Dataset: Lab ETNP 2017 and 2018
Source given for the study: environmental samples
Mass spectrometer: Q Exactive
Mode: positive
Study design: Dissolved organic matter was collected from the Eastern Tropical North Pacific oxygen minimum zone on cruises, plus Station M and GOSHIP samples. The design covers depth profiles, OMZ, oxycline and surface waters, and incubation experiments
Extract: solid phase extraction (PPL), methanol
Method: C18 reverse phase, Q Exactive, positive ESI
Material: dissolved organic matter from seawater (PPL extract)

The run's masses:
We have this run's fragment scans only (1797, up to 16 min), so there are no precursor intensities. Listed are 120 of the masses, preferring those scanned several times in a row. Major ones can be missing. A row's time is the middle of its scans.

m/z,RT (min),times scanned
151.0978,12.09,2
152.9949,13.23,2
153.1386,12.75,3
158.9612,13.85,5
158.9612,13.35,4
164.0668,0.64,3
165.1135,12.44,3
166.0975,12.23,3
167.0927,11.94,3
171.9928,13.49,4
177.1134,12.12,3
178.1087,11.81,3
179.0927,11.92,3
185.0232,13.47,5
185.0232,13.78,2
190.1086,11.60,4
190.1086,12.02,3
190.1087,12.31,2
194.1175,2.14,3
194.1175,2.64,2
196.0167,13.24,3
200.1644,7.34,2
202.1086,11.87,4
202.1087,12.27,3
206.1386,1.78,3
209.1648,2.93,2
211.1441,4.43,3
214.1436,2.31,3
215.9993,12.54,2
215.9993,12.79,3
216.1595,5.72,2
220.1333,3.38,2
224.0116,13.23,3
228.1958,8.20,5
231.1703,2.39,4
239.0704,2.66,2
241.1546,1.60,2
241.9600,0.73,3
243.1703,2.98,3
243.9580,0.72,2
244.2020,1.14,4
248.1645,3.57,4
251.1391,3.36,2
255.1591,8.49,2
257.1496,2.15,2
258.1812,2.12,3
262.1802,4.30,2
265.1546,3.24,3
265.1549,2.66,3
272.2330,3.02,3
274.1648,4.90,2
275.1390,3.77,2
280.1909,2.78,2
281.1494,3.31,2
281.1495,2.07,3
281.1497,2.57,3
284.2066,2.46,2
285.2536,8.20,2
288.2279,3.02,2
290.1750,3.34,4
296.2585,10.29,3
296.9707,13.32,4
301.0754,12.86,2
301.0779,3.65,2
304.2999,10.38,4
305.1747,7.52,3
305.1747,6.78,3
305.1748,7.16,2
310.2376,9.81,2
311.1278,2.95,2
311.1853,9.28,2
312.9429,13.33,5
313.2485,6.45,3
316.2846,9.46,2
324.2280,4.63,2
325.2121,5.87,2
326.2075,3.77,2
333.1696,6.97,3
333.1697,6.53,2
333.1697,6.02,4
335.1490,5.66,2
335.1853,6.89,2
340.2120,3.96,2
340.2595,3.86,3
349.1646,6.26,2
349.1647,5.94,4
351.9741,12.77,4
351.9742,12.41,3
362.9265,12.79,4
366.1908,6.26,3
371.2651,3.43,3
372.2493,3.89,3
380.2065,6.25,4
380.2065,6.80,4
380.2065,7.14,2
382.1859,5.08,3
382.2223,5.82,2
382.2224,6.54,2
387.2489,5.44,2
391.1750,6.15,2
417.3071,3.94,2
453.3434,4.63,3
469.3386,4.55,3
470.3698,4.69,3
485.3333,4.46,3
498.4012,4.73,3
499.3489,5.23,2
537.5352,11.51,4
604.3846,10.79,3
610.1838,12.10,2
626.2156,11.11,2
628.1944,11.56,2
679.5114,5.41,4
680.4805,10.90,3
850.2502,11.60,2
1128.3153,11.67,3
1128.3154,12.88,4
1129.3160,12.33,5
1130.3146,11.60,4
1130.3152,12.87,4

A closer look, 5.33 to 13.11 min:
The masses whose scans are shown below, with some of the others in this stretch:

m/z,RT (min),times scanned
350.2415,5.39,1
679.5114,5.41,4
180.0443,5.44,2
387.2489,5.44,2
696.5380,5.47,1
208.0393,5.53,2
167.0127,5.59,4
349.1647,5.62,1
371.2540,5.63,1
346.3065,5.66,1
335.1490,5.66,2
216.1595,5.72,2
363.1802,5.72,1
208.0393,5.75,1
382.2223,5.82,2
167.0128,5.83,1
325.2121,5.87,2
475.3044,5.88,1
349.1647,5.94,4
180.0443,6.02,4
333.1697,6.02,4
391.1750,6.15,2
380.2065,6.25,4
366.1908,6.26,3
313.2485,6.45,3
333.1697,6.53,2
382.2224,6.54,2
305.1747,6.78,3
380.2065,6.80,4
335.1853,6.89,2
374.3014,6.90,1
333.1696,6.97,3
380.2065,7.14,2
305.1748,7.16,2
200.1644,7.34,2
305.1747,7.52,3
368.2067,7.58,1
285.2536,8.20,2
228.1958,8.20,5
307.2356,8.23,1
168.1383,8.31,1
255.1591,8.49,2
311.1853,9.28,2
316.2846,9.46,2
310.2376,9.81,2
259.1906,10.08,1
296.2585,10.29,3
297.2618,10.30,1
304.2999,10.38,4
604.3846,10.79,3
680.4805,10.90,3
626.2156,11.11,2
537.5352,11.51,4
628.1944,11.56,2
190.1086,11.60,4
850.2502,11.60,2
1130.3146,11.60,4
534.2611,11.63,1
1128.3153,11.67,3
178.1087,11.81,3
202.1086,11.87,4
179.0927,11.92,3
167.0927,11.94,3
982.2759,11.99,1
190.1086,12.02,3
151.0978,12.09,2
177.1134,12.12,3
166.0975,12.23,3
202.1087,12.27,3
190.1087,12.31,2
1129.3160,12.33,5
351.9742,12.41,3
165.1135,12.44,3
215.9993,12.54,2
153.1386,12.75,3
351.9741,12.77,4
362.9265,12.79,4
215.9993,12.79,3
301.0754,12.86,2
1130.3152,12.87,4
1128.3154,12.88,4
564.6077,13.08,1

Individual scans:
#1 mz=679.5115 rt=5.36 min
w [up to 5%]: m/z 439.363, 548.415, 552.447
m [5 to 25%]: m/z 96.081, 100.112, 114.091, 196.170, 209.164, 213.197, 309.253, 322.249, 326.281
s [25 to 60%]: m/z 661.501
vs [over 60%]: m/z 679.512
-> C36H67N6O6+; most likely C36H66N6O6 as [M+H]+. No structure assigned. Confidence 0.80.
Peak formulas, by exact mass: 679.512 C36H67N6O6+ precursor; 661.501 C36H65N6O5+; 552.447 C30H58N5O4+; 326.281 C18H36N3O2+; 322.249 C18H32N3O2+; 309.253 C18H33N2O2+; 213.197 C12H25N2O+; 196.170 C12H22NO+; 114.091 C6H12NO+; 100.112 C6H14N+; 96.081 C6H10N+

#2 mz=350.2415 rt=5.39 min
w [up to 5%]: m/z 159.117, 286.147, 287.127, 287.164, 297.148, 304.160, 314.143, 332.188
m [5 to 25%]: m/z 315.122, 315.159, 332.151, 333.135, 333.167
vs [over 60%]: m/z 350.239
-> No formula scored well. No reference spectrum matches.

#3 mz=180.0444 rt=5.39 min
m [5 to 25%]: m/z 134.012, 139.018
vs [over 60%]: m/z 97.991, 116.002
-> Likely calcium adduct ion: CaC6H10N3O+. Confidence 0.90.

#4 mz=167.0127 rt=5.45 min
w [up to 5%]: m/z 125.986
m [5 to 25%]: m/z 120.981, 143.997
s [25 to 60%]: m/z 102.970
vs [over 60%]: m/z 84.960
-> Likely inorganic or metal-containing ion. Confidence 0.80.

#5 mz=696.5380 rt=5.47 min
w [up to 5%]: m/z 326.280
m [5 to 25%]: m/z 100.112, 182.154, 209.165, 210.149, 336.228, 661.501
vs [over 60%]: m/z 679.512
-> Appears at about the same time as scan 1, and the two masses fit one molecule, C36H66N6O6, as [M+H]+ there and [M+NH4]+ here. [M+NH4]+ of C36H66N6O6; best candidate, uncertain: O=C1CCCCC(=O)NCCCCCCNC(=O)CCCCC(=O)NCCCCCCNC(=O)CCCCC(=O)NCCCCCCN1. Confidence 0.57.
Peak formulas, by exact mass: 679.512 C36H67N6O6+; 661.501 C36H65N6O5+; 336.228 C18H30N3O3+; 326.280 C18H36N3O2+; 210.149 C12H20NO2+; 209.165 C12H21N2O+; 182.154 C11H20NO+; 100.112 C6H14N+
Chance of each structure for C36H66N6O6 [M+NH4]+: O=C1CCCCC(=O)NCCCCCCNC(=O)CCCCC(=O)NCCCCCCNC(=O)CCCCC(=O)NCCCCCCN1: 57%; none of these: 43%

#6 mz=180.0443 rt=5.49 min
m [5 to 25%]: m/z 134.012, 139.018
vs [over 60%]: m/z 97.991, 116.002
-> Likely calcium adduct ion: CaC6H10N3O+. Confidence 0.90.

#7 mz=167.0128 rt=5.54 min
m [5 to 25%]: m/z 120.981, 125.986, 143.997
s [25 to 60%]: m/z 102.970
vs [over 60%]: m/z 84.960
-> Likely inorganic or metal-containing ion. Confidence 0.80.

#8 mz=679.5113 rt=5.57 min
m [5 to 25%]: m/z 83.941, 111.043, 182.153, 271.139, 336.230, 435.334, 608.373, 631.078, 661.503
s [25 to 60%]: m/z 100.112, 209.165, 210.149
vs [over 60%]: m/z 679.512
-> Comes out with scan 5, and the two masses fit one molecule, C36H66N6O6, as [M+NH4]+ there and [M+H]+ here. Tentatively O=C1CCCCC(=O)NCCCCCCNC(=O)CCCCC(=O)NCCCCCCNC(=O)CCCCC(=O)NCCCCCCN1 or a related isomer (C36H66N6O6, [M+H]+). Confidence 0.51. Class: Lactams.
Peak formulas, by exact mass: 679.512 C36H67N6O6+ precursor; 661.503 C36H65N6O5+; 435.334 C24H43N4O3+; 210.149 C12H20NO2+; 209.165 C12H21N2O+; 182.153 C11H20NO+; 111.043 C6H7O2+; 100.112 C6H14N+
Chance of each structure for C36H66N6O6 [M+H]+: O=C1CCCCC(=O)NCCCCCCNC(=O)CCCCC(=O)NCCCCCCNC(=O)CCCCC(=O)NCCCCCCN1: 35%; none of these: 65%

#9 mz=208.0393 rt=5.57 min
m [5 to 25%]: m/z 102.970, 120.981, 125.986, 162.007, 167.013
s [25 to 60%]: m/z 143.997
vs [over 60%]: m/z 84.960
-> Likely calcium adduct ion: CaC7H10N3O2+. Confidence 0.80.

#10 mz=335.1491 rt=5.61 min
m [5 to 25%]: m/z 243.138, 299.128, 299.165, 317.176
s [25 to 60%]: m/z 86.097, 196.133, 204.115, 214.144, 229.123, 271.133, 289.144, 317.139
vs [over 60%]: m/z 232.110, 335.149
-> Neutral losses: H2O to 317.139, 2 H2O to 299.128, CH2O2 to 289.144, CH2O2 + H2O to 271.133. Small ions: 86.097 C5H12N+. Possible markers: 86.097 (leucine or isoleucine immonium). No formula scored well. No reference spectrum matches.

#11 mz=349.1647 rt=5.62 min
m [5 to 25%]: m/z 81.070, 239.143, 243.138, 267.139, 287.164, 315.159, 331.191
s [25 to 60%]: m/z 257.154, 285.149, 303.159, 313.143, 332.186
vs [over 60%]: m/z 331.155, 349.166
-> C19H25O6+; most likely C19H24O6 as [M+H]+. No structure assigned. Confidence 0.84.
Peak formulas, by exact mass: 349.166 C19H25O6+ precursor; 331.155 C19H23O5+; 313.143 C19H21O4+; 303.159 C18H23O4+; 287.164 C18H23O3+; 285.149 C18H21O3+; 267.139 C18H19O2+; 257.154 C17H21O2+; 243.138 C16H19O2+; 239.143 C17H19O+; 81.070 C6H9+

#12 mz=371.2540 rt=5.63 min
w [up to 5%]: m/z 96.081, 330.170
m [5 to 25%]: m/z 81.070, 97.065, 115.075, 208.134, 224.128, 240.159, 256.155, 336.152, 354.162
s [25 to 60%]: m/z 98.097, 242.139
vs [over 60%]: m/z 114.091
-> C19H35N2O5+; most likely C19H34N2O5 as [M+H]+. No structure assigned. Confidence 0.73. Class: Fatty Acyls.
Peak formulas, by exact mass: 256.155 C13H22NO4+; 242.139 C12H20NO4+; 240.159 C13H22NO3+; 224.128 C12H18NO3+; 208.134 C12H18NO2+; 115.075 C6H11O2+; 114.091 C6H12NO+; 98.097 C6H12N+; 97.065 C6H9O+; 96.081 C6H10N+; 81.070 C6H9+

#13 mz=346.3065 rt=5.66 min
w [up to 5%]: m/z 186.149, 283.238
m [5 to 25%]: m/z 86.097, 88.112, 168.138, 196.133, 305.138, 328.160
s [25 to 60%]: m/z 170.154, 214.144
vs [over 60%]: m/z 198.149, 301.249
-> Neutral losses: C2H7N to 301.249. Small ions: 170.154 C10H20NO+, 168.138 C10H18NO+, 88.112 C5H14N+, 86.097 C5H12N+. Possible markers: 86.097 (leucine or isoleucine immonium). No formula scored well. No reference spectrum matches.

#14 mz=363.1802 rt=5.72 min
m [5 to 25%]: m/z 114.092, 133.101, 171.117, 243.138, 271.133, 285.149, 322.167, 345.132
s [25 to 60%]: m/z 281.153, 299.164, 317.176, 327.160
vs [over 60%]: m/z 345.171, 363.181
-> C20H27O6+; most likely C20H26O6 as [M+H]+. No structure assigned. This scan alone may not settle the call. Confidence 0.78.
Peak formulas, by exact mass: 363.181 C20H27O6+ precursor; 327.160 C20H23O4+; 317.176 C19H25O4+; 299.164 C19H23O3+; 285.149 C18H21O3+; 281.153 C19H21O2+; 271.133 C17H19O3+; 243.138 C16H19O2+; 171.117 C13H15+; 133.101 C10H13+

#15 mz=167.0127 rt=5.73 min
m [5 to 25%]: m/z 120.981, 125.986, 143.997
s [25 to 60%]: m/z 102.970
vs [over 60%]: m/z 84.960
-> Likely inorganic or metal-containing ion. Confidence 0.80.

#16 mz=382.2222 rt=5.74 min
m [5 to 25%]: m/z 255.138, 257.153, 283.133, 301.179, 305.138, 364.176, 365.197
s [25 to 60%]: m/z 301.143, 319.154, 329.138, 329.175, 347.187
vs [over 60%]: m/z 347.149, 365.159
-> C20H32NO6+; most likely C20H28O6 as [M+NH4]+. No structure assigned. Confidence 0.89.
Peak formulas, by exact mass: 365.197 C20H29O6+; 347.187 C20H27O5+; 329.175 C20H25O4+; 319.154 C18H23O5+; 305.138 C17H21O5+; 301.179 C19H25O3+; 301.143 C18H21O4+; 283.133 C18H19O3+; 257.153 C17H21O2+; 255.138 C17H19O2+

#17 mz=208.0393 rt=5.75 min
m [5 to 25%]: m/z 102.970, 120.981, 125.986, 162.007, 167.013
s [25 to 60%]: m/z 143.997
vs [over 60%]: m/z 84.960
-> Likely calcium adduct ion: CaC7H10N3O2+. Confidence 0.80.

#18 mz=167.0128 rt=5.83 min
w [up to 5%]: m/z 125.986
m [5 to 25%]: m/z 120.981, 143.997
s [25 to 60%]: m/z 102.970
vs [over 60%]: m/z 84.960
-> Likely inorganic or metal-containing ion. Confidence 0.80.

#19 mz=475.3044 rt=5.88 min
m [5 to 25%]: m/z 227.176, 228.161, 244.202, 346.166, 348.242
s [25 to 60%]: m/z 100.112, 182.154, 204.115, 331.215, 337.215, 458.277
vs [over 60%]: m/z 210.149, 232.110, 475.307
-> Neutral losses: NH3 to 458.277. Small ions: 100.112 C6H14N+. Formula candidates: C27H40N4NaO2+ 0.41; C24H44KN4O3+ 0.15. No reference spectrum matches.

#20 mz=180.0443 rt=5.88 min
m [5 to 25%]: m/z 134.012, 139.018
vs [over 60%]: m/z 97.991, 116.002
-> Likely calcium adduct ion: CaC6H10N3O+. Confidence 0.90.

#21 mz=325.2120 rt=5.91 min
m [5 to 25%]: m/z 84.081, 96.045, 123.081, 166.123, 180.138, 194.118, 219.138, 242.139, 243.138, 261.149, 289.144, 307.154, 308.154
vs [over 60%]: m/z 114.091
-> Best ion formula, uncertain: C17H29N2O4+. Confidence 0.82.
Peak formulas, by exact mass: 261.149 C16H21O3+; 243.138 C16H19O2+; 242.139 C12H20NO4+; 219.138 C14H19O2+; 194.118 C11H16NO2+; 180.138 C11H18NO+; 166.123 C10H16NO+; 123.081 C8H11O+; 114.091 C6H12NO+; 96.045 C5H6NO+; 84.081 C5H10N+

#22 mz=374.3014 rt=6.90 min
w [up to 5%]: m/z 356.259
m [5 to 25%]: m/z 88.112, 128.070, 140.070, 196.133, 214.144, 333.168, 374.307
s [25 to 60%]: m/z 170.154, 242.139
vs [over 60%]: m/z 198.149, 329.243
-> Best ion formula, uncertain: C19H40N3O4+. Confidence 0.55.
Peak formulas, by exact mass: 329.243 C17H33N2O4+; 214.144 C11H20NO3+; 198.149 C11H20NO2+; 196.133 C11H18NO2+; 170.154 C10H20NO+; 140.070 C7H10NO2+; 128.070 C6H10NO2+; 88.112 C5H14N+

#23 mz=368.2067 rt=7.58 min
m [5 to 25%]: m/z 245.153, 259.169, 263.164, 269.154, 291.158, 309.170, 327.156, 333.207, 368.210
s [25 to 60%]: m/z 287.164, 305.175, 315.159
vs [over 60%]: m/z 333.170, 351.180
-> C19H30NO6+; most likely C19H26O6 as [M+NH4]+. No structure assigned. This scan alone may not settle the call. Confidence 0.92.
Peak formulas, by exact mass: 368.210 C19H30NO6+ precursor; 351.180 C19H27O6+; 333.170 C19H25O5+; 315.159 C19H23O4+; 309.170 C17H25O5+; 305.175 C18H25O4+; 291.158 C17H23O4+; 287.164 C18H23O3+; 269.154 C18H21O2+; 263.164 C16H23O3+; 259.169 C17H23O2+; 245.153 C16H21O2+

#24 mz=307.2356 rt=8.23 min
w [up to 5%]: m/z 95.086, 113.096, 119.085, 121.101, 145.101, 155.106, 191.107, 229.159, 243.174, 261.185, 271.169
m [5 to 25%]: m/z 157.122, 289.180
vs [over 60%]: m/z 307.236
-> C16H32N2NaO2+; most likely C16H32N2O2 as [M+Na]+. No structure assigned. Another ion of the same compound would help confirm this. Confidence 0.81.
Peak formulas, by exact mass: 307.236 C16H32N2NaO2+ precursor; 157.122 C9H17O2+; 155.106 C9H15O2+; 145.101 C11H13+; 121.101 C9H13+; 119.085 C9H11+; 113.096 C7H13O+; 95.086 C7H11+

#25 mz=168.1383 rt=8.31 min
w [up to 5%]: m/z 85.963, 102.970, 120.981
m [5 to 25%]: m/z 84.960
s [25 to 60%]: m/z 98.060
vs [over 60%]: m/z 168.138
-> Best ion formula, uncertain: C10H18NO+. May be an in-source fragment. Confidence 0.70.
Peak formulas, by exact mass: 168.138 C10H18NO+ precursor; 98.060 C5H8NO+

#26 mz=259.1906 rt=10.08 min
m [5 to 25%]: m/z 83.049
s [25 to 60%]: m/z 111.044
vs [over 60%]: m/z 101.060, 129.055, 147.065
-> [M+H]+ of C14H26O4; probably Mono(2-ethylhexyl) adipate, CCCCC(CC)COC(=O)CCCCC(=O)O or a near isomer. Confidence 0.81. Class: Fatty Acyls.
Peak formulas, by exact mass: 147.065 C6H11O4+; 129.055 C6H9O3+; 111.044 C6H7O2+; 101.060 C5H9O2+; 83.049 C5H7O+
Chance of each structure for C14H26O4 [M+H]+: Mono(2-ethylhexyl) adipate, CCCCC(CC)COC(=O)CCCCC(=O)O: 40%; Diisobutyl adipate, CC(C)COC(=O)CCCCC(=O)OCC(C)C: 4%; none of these: 56%

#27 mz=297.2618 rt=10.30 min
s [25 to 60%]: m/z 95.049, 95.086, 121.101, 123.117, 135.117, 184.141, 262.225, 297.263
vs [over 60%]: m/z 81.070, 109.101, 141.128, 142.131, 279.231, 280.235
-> The ion is C18H34NO2+. The selected precursor is its M+1 isotope peak. Confidence 0.96.

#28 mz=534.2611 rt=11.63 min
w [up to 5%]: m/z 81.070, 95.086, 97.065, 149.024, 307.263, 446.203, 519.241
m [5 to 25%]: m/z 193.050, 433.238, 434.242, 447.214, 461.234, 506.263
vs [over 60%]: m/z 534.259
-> Small ions: 97.065 C6H9O+, 95.086 C7H11+, 81.070 C6H9+. No formula scored well. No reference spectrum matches.

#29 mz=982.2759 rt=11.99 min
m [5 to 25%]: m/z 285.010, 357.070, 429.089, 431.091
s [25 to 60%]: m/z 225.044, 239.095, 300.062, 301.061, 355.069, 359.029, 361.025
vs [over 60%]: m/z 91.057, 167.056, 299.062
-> Likely siloxane background ion. Confidence 0.95.

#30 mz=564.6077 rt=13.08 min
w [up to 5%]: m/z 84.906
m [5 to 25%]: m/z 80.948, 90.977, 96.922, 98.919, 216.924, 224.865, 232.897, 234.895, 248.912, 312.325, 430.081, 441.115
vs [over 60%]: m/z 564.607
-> Likely inorganic or metal-containing ion. Confidence 0.65.

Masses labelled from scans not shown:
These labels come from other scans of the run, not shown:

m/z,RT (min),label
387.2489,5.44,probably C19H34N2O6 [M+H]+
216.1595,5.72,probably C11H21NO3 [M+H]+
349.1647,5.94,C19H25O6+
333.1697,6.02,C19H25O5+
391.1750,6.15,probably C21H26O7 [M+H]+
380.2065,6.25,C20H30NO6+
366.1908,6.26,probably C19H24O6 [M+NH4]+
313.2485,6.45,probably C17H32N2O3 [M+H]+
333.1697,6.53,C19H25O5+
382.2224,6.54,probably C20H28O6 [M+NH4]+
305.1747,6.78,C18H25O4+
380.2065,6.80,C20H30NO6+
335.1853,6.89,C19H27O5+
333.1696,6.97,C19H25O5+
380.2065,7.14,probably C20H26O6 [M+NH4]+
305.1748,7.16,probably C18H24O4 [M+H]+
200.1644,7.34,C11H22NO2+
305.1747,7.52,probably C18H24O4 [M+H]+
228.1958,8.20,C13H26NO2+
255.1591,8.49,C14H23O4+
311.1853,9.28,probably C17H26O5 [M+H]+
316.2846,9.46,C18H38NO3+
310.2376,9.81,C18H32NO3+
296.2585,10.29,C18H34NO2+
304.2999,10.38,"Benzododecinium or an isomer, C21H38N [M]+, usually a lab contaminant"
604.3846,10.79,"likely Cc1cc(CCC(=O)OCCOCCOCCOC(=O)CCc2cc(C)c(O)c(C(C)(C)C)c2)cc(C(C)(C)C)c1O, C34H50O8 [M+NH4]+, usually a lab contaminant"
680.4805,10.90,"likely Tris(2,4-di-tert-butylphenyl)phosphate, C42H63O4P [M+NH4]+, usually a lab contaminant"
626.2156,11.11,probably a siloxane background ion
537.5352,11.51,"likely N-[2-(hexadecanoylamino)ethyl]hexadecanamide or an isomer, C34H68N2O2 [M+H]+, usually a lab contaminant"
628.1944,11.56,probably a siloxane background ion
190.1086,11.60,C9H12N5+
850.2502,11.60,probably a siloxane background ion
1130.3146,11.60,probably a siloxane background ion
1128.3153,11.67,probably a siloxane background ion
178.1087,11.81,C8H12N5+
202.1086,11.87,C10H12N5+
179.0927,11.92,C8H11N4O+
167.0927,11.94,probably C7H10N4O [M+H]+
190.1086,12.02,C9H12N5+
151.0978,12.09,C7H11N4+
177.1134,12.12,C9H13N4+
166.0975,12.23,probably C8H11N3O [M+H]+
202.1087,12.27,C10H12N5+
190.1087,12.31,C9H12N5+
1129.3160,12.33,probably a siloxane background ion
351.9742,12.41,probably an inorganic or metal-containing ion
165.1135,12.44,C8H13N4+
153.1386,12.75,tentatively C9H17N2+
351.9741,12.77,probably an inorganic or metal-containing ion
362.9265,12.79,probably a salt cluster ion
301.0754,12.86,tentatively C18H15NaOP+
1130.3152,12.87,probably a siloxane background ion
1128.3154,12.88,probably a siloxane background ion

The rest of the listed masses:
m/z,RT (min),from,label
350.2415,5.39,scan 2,not assigned
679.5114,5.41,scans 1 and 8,"tentatively O=C1CCCCC(=O)NCCCCCCNC(=O)CCCCC(=O)NCCCCCCNC(=O)CCCCC(=O)NCCCCCCN1 or an isomer, C36H66N6O6 [M+H]+, usually a lab contaminant"
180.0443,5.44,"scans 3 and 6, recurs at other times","probably a calcium adduct ion (perhaps background, or a peak's tail)"
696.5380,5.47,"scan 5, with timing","probably [M+NH4]+ of the molecule that gives 679.5114 (C36H66N6O6), usually a lab contaminant"
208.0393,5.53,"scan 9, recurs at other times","probably a calcium adduct ion (perhaps background, or a peak's tail)"
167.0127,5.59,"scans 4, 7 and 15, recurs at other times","probably an inorganic or metal-containing ion (perhaps background, or a peak's tail)"
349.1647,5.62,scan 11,probably C19H24O6 [M+H]+
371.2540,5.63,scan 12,probably C19H34N2O5 [M+H]+
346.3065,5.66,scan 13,not assigned
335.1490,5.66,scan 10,not assigned
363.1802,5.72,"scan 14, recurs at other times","probably C20H26O6 [M+H]+ (perhaps background, or a peak's tail)"
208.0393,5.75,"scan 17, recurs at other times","probably a calcium adduct ion (perhaps background, or a peak's tail)"
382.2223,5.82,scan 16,probably C20H28O6 [M+NH4]+
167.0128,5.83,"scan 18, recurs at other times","probably an inorganic or metal-containing ion (perhaps background, or a peak's tail)"
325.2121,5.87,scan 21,tentatively C17H29N2O4+
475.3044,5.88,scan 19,not assigned
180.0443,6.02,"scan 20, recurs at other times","probably a calcium adduct ion (perhaps background, or a peak's tail)"
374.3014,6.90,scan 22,tentatively C19H40N3O4+
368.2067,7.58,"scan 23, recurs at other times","probably C19H26O6 [M+NH4]+ (perhaps background, or a peak's tail)"
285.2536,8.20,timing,probably [M+H]+ of the molecule that gives 307.2356 (C16H32N2O2)
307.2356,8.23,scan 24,probably C16H32N2O2 [M+Na]+
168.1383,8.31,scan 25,tentatively C10H18NO+
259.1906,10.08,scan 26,"likely Mono(2-ethylhexyl) adipate or an isomer, C14H26O4 [M+H]+, usually a lab contaminant"
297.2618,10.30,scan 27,perhaps an isotope peak of C18H34NO2+
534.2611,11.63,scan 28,not assigned
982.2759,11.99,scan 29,probably a siloxane background ion
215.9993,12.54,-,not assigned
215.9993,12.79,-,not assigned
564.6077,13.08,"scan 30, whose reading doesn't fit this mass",not assigned

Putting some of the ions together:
- At 5.41 min, 2 masses probably come from one molecule, tentatively O=C1CCCCC(=O)NCCCCCCNC(=O)CCCCC(=O)NCCCCCCNC(=O)CCCCC(=O)NCCCCCCN1 or an isomer (C36H66N6O6), usually a lab contaminant: 679.5114 [M+H]+ and 696.5380 [M+NH4]+.
- At 8.23 min, 2 masses probably come from one molecule, C16H32N2O2: 307.2356 [M+Na]+ and 285.2536 [M+H]+.